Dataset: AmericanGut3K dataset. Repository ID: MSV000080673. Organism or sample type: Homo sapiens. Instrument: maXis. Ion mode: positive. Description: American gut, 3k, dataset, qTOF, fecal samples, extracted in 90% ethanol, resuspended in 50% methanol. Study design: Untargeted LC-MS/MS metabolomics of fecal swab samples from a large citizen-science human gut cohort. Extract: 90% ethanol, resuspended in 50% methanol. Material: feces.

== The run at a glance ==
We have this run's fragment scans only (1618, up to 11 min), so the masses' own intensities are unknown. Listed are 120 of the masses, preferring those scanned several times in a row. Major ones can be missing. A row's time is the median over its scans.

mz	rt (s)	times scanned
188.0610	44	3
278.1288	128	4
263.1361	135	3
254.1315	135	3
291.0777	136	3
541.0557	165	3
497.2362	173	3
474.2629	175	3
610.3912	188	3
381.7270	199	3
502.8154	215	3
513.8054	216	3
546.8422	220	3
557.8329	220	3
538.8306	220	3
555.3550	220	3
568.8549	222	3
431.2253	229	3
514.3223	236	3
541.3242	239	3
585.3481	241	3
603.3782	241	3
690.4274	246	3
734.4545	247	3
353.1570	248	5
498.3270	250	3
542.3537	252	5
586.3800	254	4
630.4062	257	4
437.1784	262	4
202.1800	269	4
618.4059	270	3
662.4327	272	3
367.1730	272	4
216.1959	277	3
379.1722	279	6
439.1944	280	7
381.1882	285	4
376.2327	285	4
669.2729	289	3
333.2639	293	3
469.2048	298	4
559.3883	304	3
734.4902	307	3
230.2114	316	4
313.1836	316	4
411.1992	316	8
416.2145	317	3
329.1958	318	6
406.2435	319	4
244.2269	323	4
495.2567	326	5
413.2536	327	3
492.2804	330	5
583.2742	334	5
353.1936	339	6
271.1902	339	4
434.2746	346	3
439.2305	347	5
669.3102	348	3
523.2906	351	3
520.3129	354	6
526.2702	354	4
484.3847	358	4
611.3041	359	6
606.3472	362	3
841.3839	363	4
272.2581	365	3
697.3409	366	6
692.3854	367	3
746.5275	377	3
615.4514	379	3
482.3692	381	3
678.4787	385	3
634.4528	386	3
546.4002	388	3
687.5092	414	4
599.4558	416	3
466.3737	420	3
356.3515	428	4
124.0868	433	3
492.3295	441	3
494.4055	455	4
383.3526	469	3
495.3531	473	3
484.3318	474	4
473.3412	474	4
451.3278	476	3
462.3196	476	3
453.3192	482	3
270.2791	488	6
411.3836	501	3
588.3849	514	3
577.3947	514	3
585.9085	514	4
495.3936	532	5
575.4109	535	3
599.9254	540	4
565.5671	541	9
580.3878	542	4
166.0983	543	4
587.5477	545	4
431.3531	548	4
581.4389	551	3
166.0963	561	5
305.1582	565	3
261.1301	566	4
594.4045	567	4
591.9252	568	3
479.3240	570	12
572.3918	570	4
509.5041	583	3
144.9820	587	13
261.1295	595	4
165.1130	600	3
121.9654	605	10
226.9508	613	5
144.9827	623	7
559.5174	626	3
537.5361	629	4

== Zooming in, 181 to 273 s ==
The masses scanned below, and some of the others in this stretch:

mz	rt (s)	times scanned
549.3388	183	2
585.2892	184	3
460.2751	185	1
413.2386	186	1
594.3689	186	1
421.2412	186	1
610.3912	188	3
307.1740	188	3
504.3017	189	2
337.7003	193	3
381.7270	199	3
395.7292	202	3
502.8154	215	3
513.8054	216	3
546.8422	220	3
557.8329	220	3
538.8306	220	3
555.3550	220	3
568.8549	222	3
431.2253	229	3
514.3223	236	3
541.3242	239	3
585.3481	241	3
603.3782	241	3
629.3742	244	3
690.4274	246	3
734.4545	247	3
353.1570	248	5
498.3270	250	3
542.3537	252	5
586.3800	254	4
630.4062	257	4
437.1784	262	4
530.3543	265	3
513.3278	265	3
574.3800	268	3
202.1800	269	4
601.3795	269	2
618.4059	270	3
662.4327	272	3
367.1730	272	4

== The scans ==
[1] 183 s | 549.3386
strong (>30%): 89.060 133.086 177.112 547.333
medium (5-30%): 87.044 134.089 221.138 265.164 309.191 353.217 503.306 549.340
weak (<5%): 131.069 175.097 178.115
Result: Small ions: 89.060 C4H9O2+, 87.044 C4H7O2+. No confident formula. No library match.

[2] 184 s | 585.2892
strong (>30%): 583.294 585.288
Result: Best ion formula, uncertain: C24H50KO13+. Another ion of the same compound would help confirm this.

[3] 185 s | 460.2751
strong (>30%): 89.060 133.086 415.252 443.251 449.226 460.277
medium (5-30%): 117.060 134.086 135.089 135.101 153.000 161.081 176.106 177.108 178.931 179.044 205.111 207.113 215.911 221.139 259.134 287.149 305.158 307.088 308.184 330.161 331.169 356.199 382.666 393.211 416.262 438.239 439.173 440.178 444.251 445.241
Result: Best ion formula, uncertain: C19H42NO11+. This scan alone may not settle the call.

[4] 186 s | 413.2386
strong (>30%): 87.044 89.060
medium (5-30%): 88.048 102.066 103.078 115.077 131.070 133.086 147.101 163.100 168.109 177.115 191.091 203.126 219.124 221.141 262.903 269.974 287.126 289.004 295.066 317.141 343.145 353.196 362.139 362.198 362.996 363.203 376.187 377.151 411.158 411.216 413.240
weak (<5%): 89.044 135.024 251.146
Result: Best ion formula, uncertain: C18H37O10+. Estimated probability 0.59.
Fragment ions:
- 87.044: C4H7O2+
- 89.060: C4H9O2+
- 131.070: C6H11O3+
- 147.101: C7H15O3+
- 191.091: C8H15O5+
- 219.124: C10H19O5+
- 413.240: precursor

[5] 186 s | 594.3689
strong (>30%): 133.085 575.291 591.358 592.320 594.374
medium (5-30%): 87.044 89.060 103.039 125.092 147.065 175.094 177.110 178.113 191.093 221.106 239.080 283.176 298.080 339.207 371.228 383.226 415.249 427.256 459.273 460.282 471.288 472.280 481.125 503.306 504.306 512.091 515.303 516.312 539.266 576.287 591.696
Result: Losses from the precursor: C3H9NO2 to 503.306. Small ions: 103.039 C4H7O3+, 89.060 C4H9O2+, 87.044 C4H7O2+. No confident formula. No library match.

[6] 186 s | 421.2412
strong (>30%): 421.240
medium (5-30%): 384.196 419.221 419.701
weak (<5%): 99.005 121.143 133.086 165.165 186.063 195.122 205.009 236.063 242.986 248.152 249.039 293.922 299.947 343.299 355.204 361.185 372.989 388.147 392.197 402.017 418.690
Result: Best ion formula, uncertain: C18H38NaO9+. Another ion of the same compound would help confirm this.

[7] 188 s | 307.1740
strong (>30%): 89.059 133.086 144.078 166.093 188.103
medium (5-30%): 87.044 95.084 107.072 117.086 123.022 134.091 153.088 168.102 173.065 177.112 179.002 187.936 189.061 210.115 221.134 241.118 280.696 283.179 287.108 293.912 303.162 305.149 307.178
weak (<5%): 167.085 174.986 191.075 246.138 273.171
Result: Small ions: 89.059 C4H9O2+, 87.044 C4H7O2+. No confident formula. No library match.

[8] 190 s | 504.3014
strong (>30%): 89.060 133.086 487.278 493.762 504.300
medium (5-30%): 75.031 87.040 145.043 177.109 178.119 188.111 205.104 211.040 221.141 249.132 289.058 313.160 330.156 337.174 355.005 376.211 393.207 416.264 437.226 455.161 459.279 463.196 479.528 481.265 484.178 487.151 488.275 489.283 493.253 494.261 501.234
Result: Best ion formula, uncertain: C21H46NO12+. This scan alone may not settle the call.

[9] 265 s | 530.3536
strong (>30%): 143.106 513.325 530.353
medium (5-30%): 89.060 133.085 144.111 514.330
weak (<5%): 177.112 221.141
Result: [M+NH4]+ of C24H48O11, probably CCCCCC(=O)OCCOCCOCCOCCOCCOCCOCCOCCOCCO. Estimated probability 0.72. Class: Fatty Acyls.
Possible structures for C24H48O11 [M+NH4]+ (probability):
- CCCCCC(=O)OCCOCCOCCOCCOCCOCCOCCOCCOCCO (72%)
- not listed (28%)
Fragment ions:
- 89.060: C4H9O2+ (piece *CCOCCO)
- 143.106: C8H15O2+ (piece *CCOC(=O)CCCCC)
- 513.325: C24H49O11+ (NH3 lost)
- 530.353: precursor

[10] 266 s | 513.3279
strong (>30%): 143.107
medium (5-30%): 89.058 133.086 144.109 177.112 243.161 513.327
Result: Appears at about the same time as scan 9, and the two masses fit one molecule, C24H48O11, as [M+NH4]+ there and [M+H]+ here. That would make the ion C24H49O11+.
Fragment ions:
- 143.107: C8H15O2+
- 513.327: precursor

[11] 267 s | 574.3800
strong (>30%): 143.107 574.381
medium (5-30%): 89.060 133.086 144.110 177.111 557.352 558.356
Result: [M+NH4]+ of C26H52O12, probably CCCCCC(=O)OCCOCCOCCOCCOCCOCCOCCOCCOCCOCCO. Estimated probability 0.70. Class: Fatty Acyls.
Possible structures for C26H52O12 [M+NH4]+ (probability):
- CCCCCC(=O)OCCOCCOCCOCCOCCOCCOCCOCCOCCOCCO (70%)
- CCC(C)(C)C(=O)OCCOCCOCCOCCOCCOCCOCCOCCOCCOCCO (4%)
- not listed (26%)
Fragment ions:
- 89.060: C4H9O2+ (piece *CCOCCO)
- 143.107: C8H15O2+ (piece *CCOC(=O)CCCCC)
- 557.352: C26H53O12+ (NH3 lost)
- 574.381: precursor

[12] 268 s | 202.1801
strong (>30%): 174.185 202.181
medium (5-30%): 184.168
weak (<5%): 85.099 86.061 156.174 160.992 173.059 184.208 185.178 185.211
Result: Ion C11H24NO2+, likely [M+H]+ of C11H23NO2; structure open. This scan alone may not settle the call. Estimated probability 0.90.
Fragment ions:
- 156.174: C10H22N+ (CH2O2 lost)
- 174.185: C10H24NO+ (CO lost)
- 202.181: precursor

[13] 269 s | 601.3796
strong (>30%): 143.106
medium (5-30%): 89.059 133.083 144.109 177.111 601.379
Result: Best ion formula, uncertain: C28H57O13+. This scan alone may not settle the call. Estimated probability 0.85.
Fragment ions:
- 89.059: C4H9O2+
- 143.106: C8H15O2+
- 601.379: precursor

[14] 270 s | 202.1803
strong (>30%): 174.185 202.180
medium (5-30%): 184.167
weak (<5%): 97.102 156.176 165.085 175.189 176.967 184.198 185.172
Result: Ion C11H24NO2+, likely [M+H]+ of C11H23NO2; structure open. This scan alone may not settle the call. Estimated probability 0.90.
Fragment ions:
- 97.102: C7H13+
- 174.185: C10H24NO+ (CO lost)
- 202.180: precursor

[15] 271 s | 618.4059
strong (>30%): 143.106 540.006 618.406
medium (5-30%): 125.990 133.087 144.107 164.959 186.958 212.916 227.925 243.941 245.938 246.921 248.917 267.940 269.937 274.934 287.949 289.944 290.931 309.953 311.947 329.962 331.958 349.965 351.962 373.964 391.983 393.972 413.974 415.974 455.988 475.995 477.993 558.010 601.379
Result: Ion C28H60NO13+, likely [M+NH4]+ of C28H56O13; structure open. Much of the strong signal is not assigned to this ion.

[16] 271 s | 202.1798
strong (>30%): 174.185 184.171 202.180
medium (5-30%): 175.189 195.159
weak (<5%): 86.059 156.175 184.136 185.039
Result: Ion C11H24NO2+, likely [M+H]+ of C11H23NO2; structure open. This scan alone may not settle the call. Estimated probability 0.90.
Fragment ions:
- 86.059: C4H8NO+
- 156.175: C10H22N+ (CH2O2 lost)
- 174.185: C10H24NO+ (CO lost)
- 202.180: precursor

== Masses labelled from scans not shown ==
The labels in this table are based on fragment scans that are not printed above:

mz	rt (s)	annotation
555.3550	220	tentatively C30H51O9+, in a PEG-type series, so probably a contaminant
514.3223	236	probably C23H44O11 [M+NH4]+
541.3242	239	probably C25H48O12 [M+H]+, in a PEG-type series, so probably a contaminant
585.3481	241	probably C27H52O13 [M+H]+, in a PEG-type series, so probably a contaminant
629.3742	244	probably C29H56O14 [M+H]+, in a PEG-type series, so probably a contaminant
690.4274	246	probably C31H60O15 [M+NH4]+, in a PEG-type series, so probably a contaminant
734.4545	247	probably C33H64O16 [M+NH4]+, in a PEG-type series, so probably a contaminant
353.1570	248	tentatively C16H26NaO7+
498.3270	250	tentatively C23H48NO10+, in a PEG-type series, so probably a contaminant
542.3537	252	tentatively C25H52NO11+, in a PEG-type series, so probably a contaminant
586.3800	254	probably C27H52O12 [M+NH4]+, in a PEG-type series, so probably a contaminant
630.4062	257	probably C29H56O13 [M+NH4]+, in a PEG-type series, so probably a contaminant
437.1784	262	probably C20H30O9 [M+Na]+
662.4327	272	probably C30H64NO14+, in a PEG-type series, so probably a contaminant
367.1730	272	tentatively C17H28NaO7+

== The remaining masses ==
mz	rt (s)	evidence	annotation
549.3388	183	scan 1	not assigned
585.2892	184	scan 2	tentatively C24H50KO13+, in a PEG-type series, so probably a contaminant
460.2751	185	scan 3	tentatively C19H42NO11+
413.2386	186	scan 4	tentatively C18H37O10+, in a PEG-type series, so probably a contaminant
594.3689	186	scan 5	not assigned
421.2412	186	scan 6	tentatively C18H38NaO9+
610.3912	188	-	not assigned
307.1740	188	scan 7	not assigned
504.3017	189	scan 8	tentatively C21H46NO12+
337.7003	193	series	probably an ethoxylated polymer, in a series 44.026 Da apart in neutral mass
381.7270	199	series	probably an ethoxylated polymer, in a series 44.026 Da apart in neutral mass
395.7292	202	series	probably an ethoxylated polymer, in a series 44.026 Da apart in neutral mass
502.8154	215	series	probably an ethoxylated polymer, in a series 44.026 Da apart in neutral mass
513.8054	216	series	probably an ethoxylated polymer, in a series 44.026 Da apart in neutral mass
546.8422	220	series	probably an ethoxylated polymer, in a series 44.026 Da apart in neutral mass
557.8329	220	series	probably an ethoxylated polymer, in a series 44.026 Da apart in neutral mass
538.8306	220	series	probably an ethoxylated polymer, in a series 44.026 Da apart in neutral mass
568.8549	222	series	probably an ethoxylated polymer, in a series 44.026 Da apart in neutral mass
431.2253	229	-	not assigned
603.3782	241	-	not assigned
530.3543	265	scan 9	likely CCCCCC(=O)OCCOCCOCCOCCOCCOCCOCCOCCOCCO, C24H48O11 [M+NH4]+, usually a lab contaminant
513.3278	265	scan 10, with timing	probably [M+H]+ of the molecule that gives 530.3543 (likely CCCCCC(=O)OCCOCCOCCOCCOCCOCCOCCOCCOCCO), usually a lab contaminant
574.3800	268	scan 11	likely CCCCCC(=O)OCCOCCOCCOCCOCCOCCOCCOCCOCCOCCO, C26H52O12 [M+NH4]+, usually a lab contaminant
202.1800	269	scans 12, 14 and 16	probably C11H23NO2 [M+H]+
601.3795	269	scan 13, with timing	probably [M+H]+ of the molecule that gives 618.4059 (C28H56O13), in a PEG-type series, so probably a contaminant
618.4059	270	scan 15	probably C28H56O13 [M+NH4]+ (the spectrum may be mixed), in a PEG-type series, so probably a contaminant

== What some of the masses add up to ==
- At 265 s, 2 masses probably come from one molecule, likely CCCCCC(=O)OCCOCCOCCOCCOCCOCCOCCOCCOCCO (C24H48O11), usually a lab contaminant: 530.3543 [M+NH4]+ and 513.3278 [M+H]+.
- At 270 s, 2 masses probably come from one molecule, C28H56O13, in a PEG-type series, so probably a contaminant: 618.4059 [M+NH4]+ and 601.3795 [M+H]+.